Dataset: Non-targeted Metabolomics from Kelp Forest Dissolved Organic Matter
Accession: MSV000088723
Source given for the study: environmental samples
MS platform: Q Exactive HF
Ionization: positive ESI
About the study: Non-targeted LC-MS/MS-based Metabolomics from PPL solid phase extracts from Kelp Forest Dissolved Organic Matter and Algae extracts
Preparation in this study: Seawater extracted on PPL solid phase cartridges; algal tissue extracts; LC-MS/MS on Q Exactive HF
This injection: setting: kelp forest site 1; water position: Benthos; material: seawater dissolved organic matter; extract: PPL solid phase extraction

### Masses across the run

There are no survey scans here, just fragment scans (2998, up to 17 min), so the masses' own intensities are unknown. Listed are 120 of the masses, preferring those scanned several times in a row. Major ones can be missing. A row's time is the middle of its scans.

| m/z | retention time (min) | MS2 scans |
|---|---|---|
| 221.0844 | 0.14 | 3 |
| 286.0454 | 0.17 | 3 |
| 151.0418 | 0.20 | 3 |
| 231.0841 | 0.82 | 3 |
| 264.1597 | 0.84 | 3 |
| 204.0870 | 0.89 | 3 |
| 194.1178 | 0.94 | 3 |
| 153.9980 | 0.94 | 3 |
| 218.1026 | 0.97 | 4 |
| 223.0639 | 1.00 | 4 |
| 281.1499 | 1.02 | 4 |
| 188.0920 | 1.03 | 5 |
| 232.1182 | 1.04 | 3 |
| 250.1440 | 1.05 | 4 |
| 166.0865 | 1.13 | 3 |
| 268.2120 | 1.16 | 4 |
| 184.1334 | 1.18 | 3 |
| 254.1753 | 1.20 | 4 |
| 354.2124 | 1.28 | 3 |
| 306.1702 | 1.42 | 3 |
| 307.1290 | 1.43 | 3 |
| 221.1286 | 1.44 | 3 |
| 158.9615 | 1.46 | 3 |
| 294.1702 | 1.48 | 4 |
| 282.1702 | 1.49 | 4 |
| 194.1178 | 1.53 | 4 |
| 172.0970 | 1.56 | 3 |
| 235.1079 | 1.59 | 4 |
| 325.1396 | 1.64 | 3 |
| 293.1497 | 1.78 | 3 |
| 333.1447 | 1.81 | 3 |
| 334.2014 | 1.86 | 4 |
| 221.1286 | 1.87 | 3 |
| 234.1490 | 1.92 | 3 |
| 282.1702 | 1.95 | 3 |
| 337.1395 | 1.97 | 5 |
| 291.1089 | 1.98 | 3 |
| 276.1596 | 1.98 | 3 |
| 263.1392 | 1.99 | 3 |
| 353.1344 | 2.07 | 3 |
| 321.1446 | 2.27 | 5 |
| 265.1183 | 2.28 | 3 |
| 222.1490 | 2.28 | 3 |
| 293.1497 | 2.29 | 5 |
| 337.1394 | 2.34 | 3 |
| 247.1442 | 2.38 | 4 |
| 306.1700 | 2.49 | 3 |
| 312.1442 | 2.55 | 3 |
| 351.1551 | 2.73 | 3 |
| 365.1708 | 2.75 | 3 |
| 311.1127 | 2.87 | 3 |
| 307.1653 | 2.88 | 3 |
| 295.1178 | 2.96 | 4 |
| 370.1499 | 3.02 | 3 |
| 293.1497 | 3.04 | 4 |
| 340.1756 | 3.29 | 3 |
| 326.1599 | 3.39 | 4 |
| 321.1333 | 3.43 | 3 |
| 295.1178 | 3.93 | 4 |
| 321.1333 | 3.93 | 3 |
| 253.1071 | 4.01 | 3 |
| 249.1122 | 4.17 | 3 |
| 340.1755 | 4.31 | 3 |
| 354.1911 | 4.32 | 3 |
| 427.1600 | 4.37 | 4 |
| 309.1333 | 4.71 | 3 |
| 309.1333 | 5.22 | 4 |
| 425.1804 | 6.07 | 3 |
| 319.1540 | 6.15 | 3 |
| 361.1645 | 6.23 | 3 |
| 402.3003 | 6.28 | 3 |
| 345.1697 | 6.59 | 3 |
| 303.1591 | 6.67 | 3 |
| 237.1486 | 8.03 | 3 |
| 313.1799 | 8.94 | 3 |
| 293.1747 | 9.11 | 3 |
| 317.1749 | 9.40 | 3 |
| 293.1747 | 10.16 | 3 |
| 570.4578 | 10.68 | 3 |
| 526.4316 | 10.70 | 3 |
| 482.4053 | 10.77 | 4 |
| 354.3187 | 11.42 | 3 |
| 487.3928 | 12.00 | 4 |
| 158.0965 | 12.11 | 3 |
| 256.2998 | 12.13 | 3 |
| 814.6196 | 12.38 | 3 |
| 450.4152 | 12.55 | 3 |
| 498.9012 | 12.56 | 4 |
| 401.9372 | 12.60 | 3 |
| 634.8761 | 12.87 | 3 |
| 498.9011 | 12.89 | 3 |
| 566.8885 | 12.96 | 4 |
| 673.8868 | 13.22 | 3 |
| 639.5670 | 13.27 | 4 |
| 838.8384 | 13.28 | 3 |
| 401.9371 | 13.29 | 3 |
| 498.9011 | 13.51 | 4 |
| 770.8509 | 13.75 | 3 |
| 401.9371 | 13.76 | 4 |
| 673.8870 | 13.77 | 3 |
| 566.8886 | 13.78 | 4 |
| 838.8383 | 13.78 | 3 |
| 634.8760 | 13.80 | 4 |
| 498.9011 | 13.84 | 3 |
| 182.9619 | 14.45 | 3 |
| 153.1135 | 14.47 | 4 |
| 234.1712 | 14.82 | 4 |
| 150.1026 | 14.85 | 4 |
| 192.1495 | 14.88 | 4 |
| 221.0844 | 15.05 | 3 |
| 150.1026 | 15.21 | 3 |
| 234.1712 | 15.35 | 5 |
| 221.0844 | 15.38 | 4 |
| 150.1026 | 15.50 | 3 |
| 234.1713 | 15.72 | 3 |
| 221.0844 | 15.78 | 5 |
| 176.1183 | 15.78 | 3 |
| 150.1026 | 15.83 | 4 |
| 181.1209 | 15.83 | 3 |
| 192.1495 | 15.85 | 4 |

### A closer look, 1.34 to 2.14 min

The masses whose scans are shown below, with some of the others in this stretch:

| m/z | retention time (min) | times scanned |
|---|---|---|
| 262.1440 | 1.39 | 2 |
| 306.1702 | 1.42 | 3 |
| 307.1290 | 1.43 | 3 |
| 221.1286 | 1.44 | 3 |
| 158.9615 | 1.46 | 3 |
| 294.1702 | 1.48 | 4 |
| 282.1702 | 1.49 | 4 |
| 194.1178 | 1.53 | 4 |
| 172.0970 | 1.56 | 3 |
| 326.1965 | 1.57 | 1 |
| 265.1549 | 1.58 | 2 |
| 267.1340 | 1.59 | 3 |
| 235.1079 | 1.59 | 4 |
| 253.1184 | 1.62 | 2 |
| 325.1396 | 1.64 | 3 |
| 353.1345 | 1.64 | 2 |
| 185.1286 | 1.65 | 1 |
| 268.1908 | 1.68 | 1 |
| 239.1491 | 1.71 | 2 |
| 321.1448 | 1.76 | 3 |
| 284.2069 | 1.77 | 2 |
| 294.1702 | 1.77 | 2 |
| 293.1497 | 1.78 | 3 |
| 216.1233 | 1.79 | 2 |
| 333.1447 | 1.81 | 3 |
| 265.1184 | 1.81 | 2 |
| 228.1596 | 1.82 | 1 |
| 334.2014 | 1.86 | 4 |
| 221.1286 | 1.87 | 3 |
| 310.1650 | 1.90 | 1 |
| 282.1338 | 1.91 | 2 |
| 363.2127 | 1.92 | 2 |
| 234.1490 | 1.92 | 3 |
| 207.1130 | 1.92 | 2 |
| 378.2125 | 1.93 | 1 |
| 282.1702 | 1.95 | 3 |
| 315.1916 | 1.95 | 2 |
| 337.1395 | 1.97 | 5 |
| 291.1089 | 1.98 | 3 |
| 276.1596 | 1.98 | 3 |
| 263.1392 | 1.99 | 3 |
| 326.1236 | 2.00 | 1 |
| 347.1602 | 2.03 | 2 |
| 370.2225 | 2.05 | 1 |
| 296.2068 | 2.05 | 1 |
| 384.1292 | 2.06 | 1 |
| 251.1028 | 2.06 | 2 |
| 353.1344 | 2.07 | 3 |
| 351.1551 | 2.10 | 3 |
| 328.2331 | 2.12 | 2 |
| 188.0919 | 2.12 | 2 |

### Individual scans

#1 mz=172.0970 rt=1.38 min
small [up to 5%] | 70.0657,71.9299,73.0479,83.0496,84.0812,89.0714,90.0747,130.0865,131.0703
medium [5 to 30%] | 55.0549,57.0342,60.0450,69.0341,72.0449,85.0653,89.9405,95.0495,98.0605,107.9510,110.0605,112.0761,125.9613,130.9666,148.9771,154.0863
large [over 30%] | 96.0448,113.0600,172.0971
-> Ion formula C8H14NO3+; adduct and structure open. Estimated probability 0.99.
Annotated peaks: 172.0971: C8H14NO3+ (precursor); 154.0863: C8H12NO2+ (loss of H2O); 131.0703: C6H11O3+ (loss of C2H3N); 113.0600: C6H9O2+ (loss of C2H5NO); 112.0761: C6H10NO+ (loss of C2H4O2); 110.0605: C6H8NO+ (loss of C2H6O2); 98.0605: C5H8NO+ (loss of C3H6O2); 96.0448: C5H6NO+ (loss of C3H8O2); 95.0495: C6H7O+ (loss of C2H7NO2); 85.0653: C5H9O+ (loss of C3H5NO2); 72.0449: C3H6NO+ (loss of C5H8O2); 69.0341: C4H5O+ (loss of C4H9NO2); 60.0450: C2H6NO+ (loss of C6H8O2); 57.0342: C3H5O+ (loss of C5H9NO2); 55.0549: C4H7+ (loss of C4H7NO3)

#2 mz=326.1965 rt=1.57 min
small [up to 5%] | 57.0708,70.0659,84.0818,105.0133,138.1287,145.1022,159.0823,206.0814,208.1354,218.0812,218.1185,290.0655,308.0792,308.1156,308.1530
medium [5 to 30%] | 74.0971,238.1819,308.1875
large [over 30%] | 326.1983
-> Ion formula C17H28NO5+; adduct and structure open. A better scan would help confirm this.

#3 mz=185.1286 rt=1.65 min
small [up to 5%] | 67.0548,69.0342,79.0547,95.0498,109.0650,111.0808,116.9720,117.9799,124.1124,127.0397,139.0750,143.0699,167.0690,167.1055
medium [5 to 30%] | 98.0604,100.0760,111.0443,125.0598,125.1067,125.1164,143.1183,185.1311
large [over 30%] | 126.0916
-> [M+H]+ of C9H16N2O2, probably N-[3-(2-oxopyrrolidin-1-yl)propyl]acetamide, CC(=O)NCCCN1CCCC1=O. Estimated probability 0.74.
Structure candidates for C9H16N2O2 [M+H]+, most likely first: N-[3-(2-oxopyrrolidin-1-yl)propyl]acetamide, CC(=O)NCCCN1CCCC1=O: 0.74; none of these: 0.26
Annotated peaks: 143.1183: C7H15N2O+ (loss of C2H2O); 126.0916: C7H12NO+ (*CCCN1CCCC1=O); 125.1067: C7H13N2+ (loss of C2H4O2); 125.0598: C7H9O2+ (loss of C2H8N2); 111.0443: C6H7O2+ (loss of C3H10N2); 100.0760: C5H10NO+ (loss of C4H7NO); 98.0604: C5H8NO+ (loss of C4H9NO)

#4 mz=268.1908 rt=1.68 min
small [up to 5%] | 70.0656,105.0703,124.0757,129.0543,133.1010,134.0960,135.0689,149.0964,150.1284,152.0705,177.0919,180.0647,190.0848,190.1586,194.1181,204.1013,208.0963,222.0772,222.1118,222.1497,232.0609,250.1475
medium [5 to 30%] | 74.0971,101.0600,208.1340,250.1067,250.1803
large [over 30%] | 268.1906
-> Ion formula C15H26NO3+; adduct and structure open. Estimated probability 0.98.
Annotated peaks: 268.1906: C15H26NO3+ (precursor); 250.1803: C15H24NO2+ (loss of H2O); 222.1497: C13H20NO2+ (loss of C2H6O); 208.1340: C12H18NO2+ (loss of C3H8O); 194.1181: C11H16NO2+ (loss of C4H10O); 190.1586: C13H20N+ (loss of C2H6O3); 152.0705: C8H10NO2+ (loss of C7H16O); 150.1284: C10H16N+ (loss of C5H10O3); 149.0964: C10H13O+ (loss of C5H13NO2); 135.0689: C8H9NO+•; 134.0960: C9H12N+ (loss of C6H14O3); 133.1010: C10H13+ (loss of C5H13NO3); 129.0543: C6H9O3+ (loss of C9H17N); 124.0757: C7H10NO+ (loss of C8H16O2); 105.0703: C8H9+ (loss of C7H17NO3); 101.0600: C5H9O2+ (loss of C10H17NO); 74.0971: C4H12N+ (loss of C11H14O3); 70.0656: C4H8N+ (loss of C11H18O3)

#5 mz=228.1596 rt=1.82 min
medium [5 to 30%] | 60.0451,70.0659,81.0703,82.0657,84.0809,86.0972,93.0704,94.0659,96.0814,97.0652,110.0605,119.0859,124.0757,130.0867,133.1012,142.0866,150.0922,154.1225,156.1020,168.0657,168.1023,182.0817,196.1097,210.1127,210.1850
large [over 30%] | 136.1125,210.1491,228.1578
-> Precursor loses H2O to 210.1491. Candidate ion formulas, none certain: C12H22NO3+, score 0.93. The first would be C12H21NO3 as [M+H]+. Assuming C12H22NO3+: assigned ions: 210.1491 C12H20NO2+, 168.1023 C9H14NO2+, 156.1020 C8H14NO2+, 154.1225 C9H16NO+, 150.0922 C9H12NO+, 142.0866 C7H12NO2+, 136.1125 C9H14N+, 133.1012 C10H13+, 130.0867 C6H12NO2+, 124.0757 C7H10NO+, 119.0859 C9H11+, 110.0605 C6H8NO+, 97.0652 C6H9O+, 96.0814 C6H10N+, 94.0659 C6H8N+, 93.0704 C7H9+, 86.0972 C5H12N+, 84.0809 C5H10N+, 82.0657 C5H8N+, 81.0703 C6H9+, 70.0659 C4H8N+, 60.0451 C2H6NO+. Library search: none.

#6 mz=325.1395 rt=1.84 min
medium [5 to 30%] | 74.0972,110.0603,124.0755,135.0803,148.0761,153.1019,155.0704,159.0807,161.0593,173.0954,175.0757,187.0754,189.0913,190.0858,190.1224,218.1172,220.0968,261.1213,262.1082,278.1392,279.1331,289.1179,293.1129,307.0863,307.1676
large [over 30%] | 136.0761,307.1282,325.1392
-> Ion formula C15H21N2O6+; adduct and structure open. Estimated probability 0.98.
Annotated peaks: 325.1392: C15H21N2O6+ (precursor); 262.1082: C14H16NO4+ (loss of CH5NO2); 220.0968: C12H14NO3+ (loss of C3H7NO3); 218.1172: C13H16NO2+ (loss of C2H5NO4); 190.1224: C12H16NO+ (loss of C3H5NO5); 190.0858: C11H12NO2+ (loss of C4H9NO4); 189.0913: C12H13O2+ (loss of C3H8N2O4); 187.0754: C12H11O2+ (loss of C3H10N2O4); 175.0757: C11H11O2+ (loss of C4H10N2O4); 161.0593: C10H9O2+ (loss of C5H12N2O4); 159.0807: C11H11O+ (loss of C4H10N2O5); 155.0704: C8H11O3+ (loss of C7H10N2O3); 153.1019: C8H13N2O+ (loss of C7H8O5); 148.0761: C9H10NO+ (loss of C6H11NO5); 136.0761: C8H10NO+ (loss of C7H11NO5); 135.0803: C9H11O+ (loss of C6H10N2O5); 124.0755: C7H10NO+; 110.0603: C6H8NO+; 74.0972: C4H12N+

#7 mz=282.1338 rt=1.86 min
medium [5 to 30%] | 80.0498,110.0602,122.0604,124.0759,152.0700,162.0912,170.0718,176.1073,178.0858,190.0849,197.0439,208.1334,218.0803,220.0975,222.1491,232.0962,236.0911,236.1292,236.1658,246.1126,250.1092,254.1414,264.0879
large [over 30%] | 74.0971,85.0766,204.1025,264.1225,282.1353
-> C14H20NO5+; most likely C14H19NO5 as [M+H]+. No structure assigned.

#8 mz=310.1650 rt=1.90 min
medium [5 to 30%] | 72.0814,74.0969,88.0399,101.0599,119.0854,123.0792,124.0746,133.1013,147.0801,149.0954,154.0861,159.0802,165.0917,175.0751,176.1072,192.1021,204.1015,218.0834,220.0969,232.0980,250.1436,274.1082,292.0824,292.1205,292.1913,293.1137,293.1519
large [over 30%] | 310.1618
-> Precursor loses C2H4O2 to 250.1436. By mass alone: 165.0917 C10H13O2+, 133.1013 C10H13+, 119.0854 C9H11+, 101.0599 C5H9O2+, 88.0399 C3H6NO2+, 74.0969 C4H12N+, 72.0814 C4H10N+. No formula scored well. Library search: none.

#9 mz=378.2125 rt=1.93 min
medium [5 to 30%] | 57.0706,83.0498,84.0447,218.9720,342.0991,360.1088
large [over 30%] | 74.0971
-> Tentative composition C17H32NO8+. Another ion of the same compound would help confirm this. Estimated probability 0.60.
Annotated peaks: 84.0447: C4H6NO+; 83.0498: C5H7O+; 74.0971: C4H12N+; 57.0706: C4H9+

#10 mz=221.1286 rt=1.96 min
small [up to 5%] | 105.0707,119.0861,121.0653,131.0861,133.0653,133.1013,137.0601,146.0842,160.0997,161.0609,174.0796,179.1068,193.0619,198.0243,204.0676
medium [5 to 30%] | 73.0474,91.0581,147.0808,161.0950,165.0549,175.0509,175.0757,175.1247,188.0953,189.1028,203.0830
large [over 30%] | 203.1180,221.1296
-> C12H17N2O2+; most likely C12H16N2O2 as [M+H]+. No structure assigned. Estimated probability 0.86.
Annotated peaks: 221.1296: C12H17N2O2+ (precursor); 203.1180: C12H15N2O+ (loss of H2O); 189.1028: C11H13N2O+ (loss of CH4O); 175.0757: C11H11O2+ (loss of CH6N2); 161.0609: C10H9O2+ (loss of C2H8N2); 147.0808: C10H11O+ (loss of C2H6N2O); 105.0707: C8H9+ (loss of C4H8N2O2)

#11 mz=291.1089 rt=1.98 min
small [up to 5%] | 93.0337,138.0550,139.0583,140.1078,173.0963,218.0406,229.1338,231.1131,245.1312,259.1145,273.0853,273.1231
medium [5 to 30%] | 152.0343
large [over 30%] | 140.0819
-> Tentative composition C13H15N4O4+. Estimated probability 0.62.
Annotated peaks: 152.0343: C7H6NO3+ (loss of C6H9N3O); 140.0819: C6H10N3O+ (loss of C7H5NO3)

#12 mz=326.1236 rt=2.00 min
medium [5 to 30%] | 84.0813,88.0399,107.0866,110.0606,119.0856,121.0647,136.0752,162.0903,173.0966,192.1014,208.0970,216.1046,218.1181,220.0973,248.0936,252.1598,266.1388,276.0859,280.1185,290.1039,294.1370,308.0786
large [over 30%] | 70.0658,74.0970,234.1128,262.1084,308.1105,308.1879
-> Ion formula C15H20NO7+; adduct and structure open. Estimated probability 0.99.
Annotated peaks: 290.1039: C15H16NO5+ (loss of 2 H2O); 280.1185: C14H18NO5+ (loss of CH2O2); 262.1084: C14H16NO4+ (loss of CH2O2 + H2O); 234.1128: C13H16NO3+ (loss of C2H4O4); 220.0973: C12H14NO3+ (loss of C3H6O4); 218.1181: C13H16NO2+ (loss of C2H4O5); 208.0970: C11H14NO3+ (loss of C4H6O4); 173.0966: C12H13O+ (loss of C3H7NO6); 136.0752: C8H10NO+ (loss of C7H10O6); 121.0647: C8H9O+; 119.0856: C9H11+; 110.0606: C6H8NO+; 107.0866: C8H11+; 88.0399: C3H6NO2+; 84.0813: C5H10N+; 74.0970: C4H12N+; 70.0658: C4H8N+

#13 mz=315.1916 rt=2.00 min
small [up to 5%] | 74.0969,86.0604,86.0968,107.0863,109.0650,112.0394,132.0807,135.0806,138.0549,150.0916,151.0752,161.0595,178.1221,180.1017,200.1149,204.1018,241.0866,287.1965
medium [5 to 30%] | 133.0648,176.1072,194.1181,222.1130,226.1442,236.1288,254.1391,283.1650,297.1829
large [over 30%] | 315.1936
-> Tentative composition C15H27N2O5+. Estimated probability 0.64.
Annotated peaks: 315.1936: C15H27N2O5+ (precursor); 287.1965: C14H27N2O4+ (loss of CO); 283.1650: C14H23N2O4+ (loss of CH4O); 254.1391: C13H20NO4+ (loss of C2H7NO); 236.1288: C13H18NO3+; 226.1442: C12H20NO3+ (loss of C3H7NO2); 222.1130: C12H16NO3+; 204.1018: C12H14NO2+; 194.1181: C11H16NO2+ (loss of C4H11NO3); 180.1017: C10H14NO2+ (loss of C5H13NO3); 178.1221: C11H16NO+ (loss of C4H11NO4); 161.0595: C10H9O2+; 151.0752: C9H11O2+ (loss of C6H16N2O3); 150.0916: C9H12NO+ (loss of C6H15NO4); 138.0549: C7H8NO2+ (loss of C8H19NO3); 135.0806: C9H11O+ (loss of C6H16N2O4); 133.0648: C9H9O+; 132.0807: C9H10N+; 112.0394: C5H6NO2+; 109.0650: C7H9O+; 107.0863: C8H11+; 86.0968: C5H12N+; 86.0604: C4H8NO+; 74.0969: C4H12N+

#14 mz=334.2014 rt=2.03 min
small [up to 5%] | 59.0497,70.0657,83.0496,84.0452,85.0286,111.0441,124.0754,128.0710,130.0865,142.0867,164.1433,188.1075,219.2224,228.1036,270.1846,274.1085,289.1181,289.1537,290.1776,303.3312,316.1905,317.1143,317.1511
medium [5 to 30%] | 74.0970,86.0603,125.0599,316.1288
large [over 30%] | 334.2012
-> C19H28NO4+; most likely C19H27NO4 as [M+H]+. No structure assigned. Estimated probability 0.83.
Annotated peaks: 334.2012: C19H28NO4+ (precursor); 188.1075: C12H14NO+ (loss of C7H14O3); 164.1433: C11H18N+ (loss of C8H10O4); 142.0867: C7H12NO2+ (loss of C12H16O2); 130.0865: C6H12NO2+; 128.0710: C6H10NO2+; 125.0599: C7H9O2+; 124.0754: C7H10NO+; 111.0441: C6H7O2+; 86.0603: C4H8NO+; 85.0286: C4H5O2+; 84.0452: C4H6NO+; 83.0496: C5H7O+; 74.0970: C4H12N+; 70.0657: C4H8N+; 59.0497: C3H7O+

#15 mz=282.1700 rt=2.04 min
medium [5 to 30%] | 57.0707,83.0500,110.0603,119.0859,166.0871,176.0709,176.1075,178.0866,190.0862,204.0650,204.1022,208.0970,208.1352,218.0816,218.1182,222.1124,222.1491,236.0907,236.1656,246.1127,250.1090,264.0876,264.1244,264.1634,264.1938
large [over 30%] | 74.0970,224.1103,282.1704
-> Ion formula C15H24NO4+; adduct and structure open. Estimated probability 0.99.
Annotated peaks: 282.1704: C15H24NO4+ (precursor); 236.1656: C14H22NO2+ (loss of CH2O2); 222.1491: C13H20NO2+ (loss of C2H4O2); 222.1124: C12H16NO3+ (loss of C3H8O); 218.1182: C13H16NO2+; 208.0970: C11H14NO3+ (loss of C4H10O); 204.1022: C12H14NO2+; 178.0866: C10H12NO2+ (loss of C5H12O2); 176.1075: C11H14NO+ (loss of C4H10O3); 166.0871: C9H12NO2+ (loss of C6H12O2); 119.0859: C9H11+ (loss of C6H13NO4); 110.0603: C6H8NO+ (loss of C9H16O3); 83.0500: C5H7O+ (loss of C10H17NO3); 74.0970: C4H12N+; 57.0707: C4H9+

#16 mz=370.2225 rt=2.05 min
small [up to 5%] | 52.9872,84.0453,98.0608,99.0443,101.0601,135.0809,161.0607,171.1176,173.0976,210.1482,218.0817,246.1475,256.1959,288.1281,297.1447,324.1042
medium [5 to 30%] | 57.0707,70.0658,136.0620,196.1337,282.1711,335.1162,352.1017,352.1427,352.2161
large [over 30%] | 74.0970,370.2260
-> By mass alone: 136.0620 C5H6N5+, 135.0809 C9H11O+, 101.0601 C5H9O2+, 99.0443 C5H7O2+, 74.0970 C4H12N+, 70.0658 C4H8N+. Commonly read as 136.0620 (protonated adenine), though other structures fit. Candidate ion formulas, none certain: C19H32NO6+, score 0.27. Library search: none.

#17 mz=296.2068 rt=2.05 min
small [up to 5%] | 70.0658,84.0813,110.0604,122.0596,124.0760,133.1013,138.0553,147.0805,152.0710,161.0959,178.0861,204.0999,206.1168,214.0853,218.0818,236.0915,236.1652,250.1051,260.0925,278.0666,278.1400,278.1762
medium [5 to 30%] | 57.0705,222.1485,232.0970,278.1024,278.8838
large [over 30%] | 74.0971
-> By mass alone: 74.0971 C4H12N+, 57.0705 C4H9+. Candidate ion formulas, none certain: C13H30NO6+, score 0.33. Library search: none.

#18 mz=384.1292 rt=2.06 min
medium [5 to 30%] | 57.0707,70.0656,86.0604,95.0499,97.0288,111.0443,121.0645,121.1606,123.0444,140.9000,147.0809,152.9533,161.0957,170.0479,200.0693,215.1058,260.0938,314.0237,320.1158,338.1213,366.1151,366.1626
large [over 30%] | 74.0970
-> By mass alone: 123.0444 C7H7O2+, 111.0443 C6H7O2+, 97.0288 C5H5O2+, 95.0499 C6H7O+, 86.0604 C4H8NO+, 74.0970 C4H12N+, 70.0656 C4H8N+. No formula scored well. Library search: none.

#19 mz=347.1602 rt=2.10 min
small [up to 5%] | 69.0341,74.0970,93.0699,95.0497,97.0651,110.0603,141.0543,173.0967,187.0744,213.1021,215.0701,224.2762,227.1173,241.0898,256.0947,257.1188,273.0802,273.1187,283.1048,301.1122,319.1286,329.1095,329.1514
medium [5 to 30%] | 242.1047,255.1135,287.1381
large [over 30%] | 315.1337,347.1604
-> C18H23N2O5+; most likely C18H22N2O5 as [M+H]+. No structure assigned. Estimated probability 0.92.
Annotated peaks: 347.1604: C18H23N2O5+ (precursor); 315.1337: C17H19N2O4+ (loss of CH4O); 255.1135: C15H15N2O2+ (loss of C3H8O3); 213.1021: C13H13N2O+ (loss of C5H10O4)

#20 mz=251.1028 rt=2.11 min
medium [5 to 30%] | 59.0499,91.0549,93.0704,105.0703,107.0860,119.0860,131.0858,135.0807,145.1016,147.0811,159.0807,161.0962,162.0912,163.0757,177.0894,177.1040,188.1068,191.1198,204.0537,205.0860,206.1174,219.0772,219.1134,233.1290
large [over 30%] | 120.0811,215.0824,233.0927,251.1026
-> Ion formula C12H15N2O4+; adduct and structure open. Estimated probability 0.98.
Annotated peaks: 251.1026: C12H15N2O4+ (precursor); 233.0927: C12H13N2O3+ (loss of H2O); 219.0772: C11H11N2O3+ (loss of CH4O); 215.0824: C12H11N2O2+ (loss of 2 H2O); 204.0537: C10H8N2O3+•; 163.0757: C10H11O2+ (loss of C2H4N2O2); 162.0912: C10H12NO+ (loss of C2H3NO3); 161.0962: C11H13O+ (loss of CH2N2O3); 159.0807: C11H11O+ (loss of CH4N2O3); 147.0811: C10H11O+ (loss of C2H4N2O3); 145.1016: C11H13+ (loss of CH2N2O4); 135.0807: C9H11O+ (loss of C3H4N2O3); 131.0858: C10H11+ (loss of C2H4N2O4); 120.0811: C8H10N+ (loss of C4H5NO4); 119.0860: C9H11+ (loss of C3H4N2O4); 107.0860: C8H11+ (loss of C4H4N2O4); 105.0703: C8H9+ (loss of C4H6N2O4); 93.0704: C7H9+ (loss of C5H6N2O4); 91.0549: C7H7+ (loss of C5H8N2O4); 59.0499: C3H7O+ (loss of C9H8N2O3)

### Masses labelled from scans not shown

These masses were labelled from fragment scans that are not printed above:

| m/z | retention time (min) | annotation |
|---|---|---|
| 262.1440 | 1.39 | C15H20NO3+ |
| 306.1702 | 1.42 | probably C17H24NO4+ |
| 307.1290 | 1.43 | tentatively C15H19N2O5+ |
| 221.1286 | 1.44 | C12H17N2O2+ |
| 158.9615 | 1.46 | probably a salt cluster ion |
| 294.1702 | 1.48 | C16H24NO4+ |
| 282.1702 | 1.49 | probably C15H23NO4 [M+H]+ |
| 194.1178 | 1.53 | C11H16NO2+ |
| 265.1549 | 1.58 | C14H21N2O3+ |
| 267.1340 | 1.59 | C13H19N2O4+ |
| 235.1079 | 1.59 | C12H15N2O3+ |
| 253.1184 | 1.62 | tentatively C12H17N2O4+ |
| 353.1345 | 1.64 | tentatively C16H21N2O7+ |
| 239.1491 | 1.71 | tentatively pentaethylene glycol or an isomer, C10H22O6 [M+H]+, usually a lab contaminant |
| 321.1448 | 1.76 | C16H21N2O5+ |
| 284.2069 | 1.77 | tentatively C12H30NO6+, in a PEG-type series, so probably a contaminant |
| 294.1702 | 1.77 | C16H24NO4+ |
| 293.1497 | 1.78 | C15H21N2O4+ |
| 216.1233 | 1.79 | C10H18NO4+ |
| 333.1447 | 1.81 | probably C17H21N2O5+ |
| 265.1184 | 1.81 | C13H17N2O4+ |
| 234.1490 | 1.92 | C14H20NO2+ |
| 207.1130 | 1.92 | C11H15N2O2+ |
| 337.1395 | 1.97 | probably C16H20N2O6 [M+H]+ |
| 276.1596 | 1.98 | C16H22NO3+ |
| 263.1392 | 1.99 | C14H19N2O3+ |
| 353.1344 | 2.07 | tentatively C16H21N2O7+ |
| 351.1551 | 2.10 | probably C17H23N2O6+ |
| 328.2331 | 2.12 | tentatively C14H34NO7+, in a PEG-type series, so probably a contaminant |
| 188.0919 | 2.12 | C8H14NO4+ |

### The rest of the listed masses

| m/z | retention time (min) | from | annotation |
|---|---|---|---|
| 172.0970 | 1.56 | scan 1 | C8H14NO3+ |
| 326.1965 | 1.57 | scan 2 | probably C17H28NO5+ |
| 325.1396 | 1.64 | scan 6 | C15H21N2O6+ |
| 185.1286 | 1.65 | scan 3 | likely N-[3-(2-oxopyrrolidin-1-yl)propyl]acetamide, C9H16N2O2 [M+H]+ |
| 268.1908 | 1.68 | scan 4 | C15H26NO3+ |
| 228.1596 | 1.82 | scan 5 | unknown |
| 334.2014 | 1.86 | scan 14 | probably C19H27NO4 [M+H]+ |
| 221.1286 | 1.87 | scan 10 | probably C12H16N2O2 [M+H]+ |
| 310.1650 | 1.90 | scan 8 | unknown |
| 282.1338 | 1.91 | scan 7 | probably C14H19NO5 [M+H]+ |
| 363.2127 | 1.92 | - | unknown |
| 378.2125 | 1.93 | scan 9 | tentatively C17H32NO8+ |
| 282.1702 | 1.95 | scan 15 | C15H24NO4+ |
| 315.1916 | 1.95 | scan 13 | tentatively C15H27N2O5+ |
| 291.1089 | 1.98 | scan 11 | tentatively C13H15N4O4+ |
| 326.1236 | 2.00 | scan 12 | C15H20NO7+ |
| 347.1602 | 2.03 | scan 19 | probably C18H22N2O5 [M+H]+ |
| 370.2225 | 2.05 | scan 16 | unknown |
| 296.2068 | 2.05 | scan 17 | unknown |
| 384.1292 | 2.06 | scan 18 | unknown |
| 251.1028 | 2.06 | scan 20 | C12H15N2O4+ |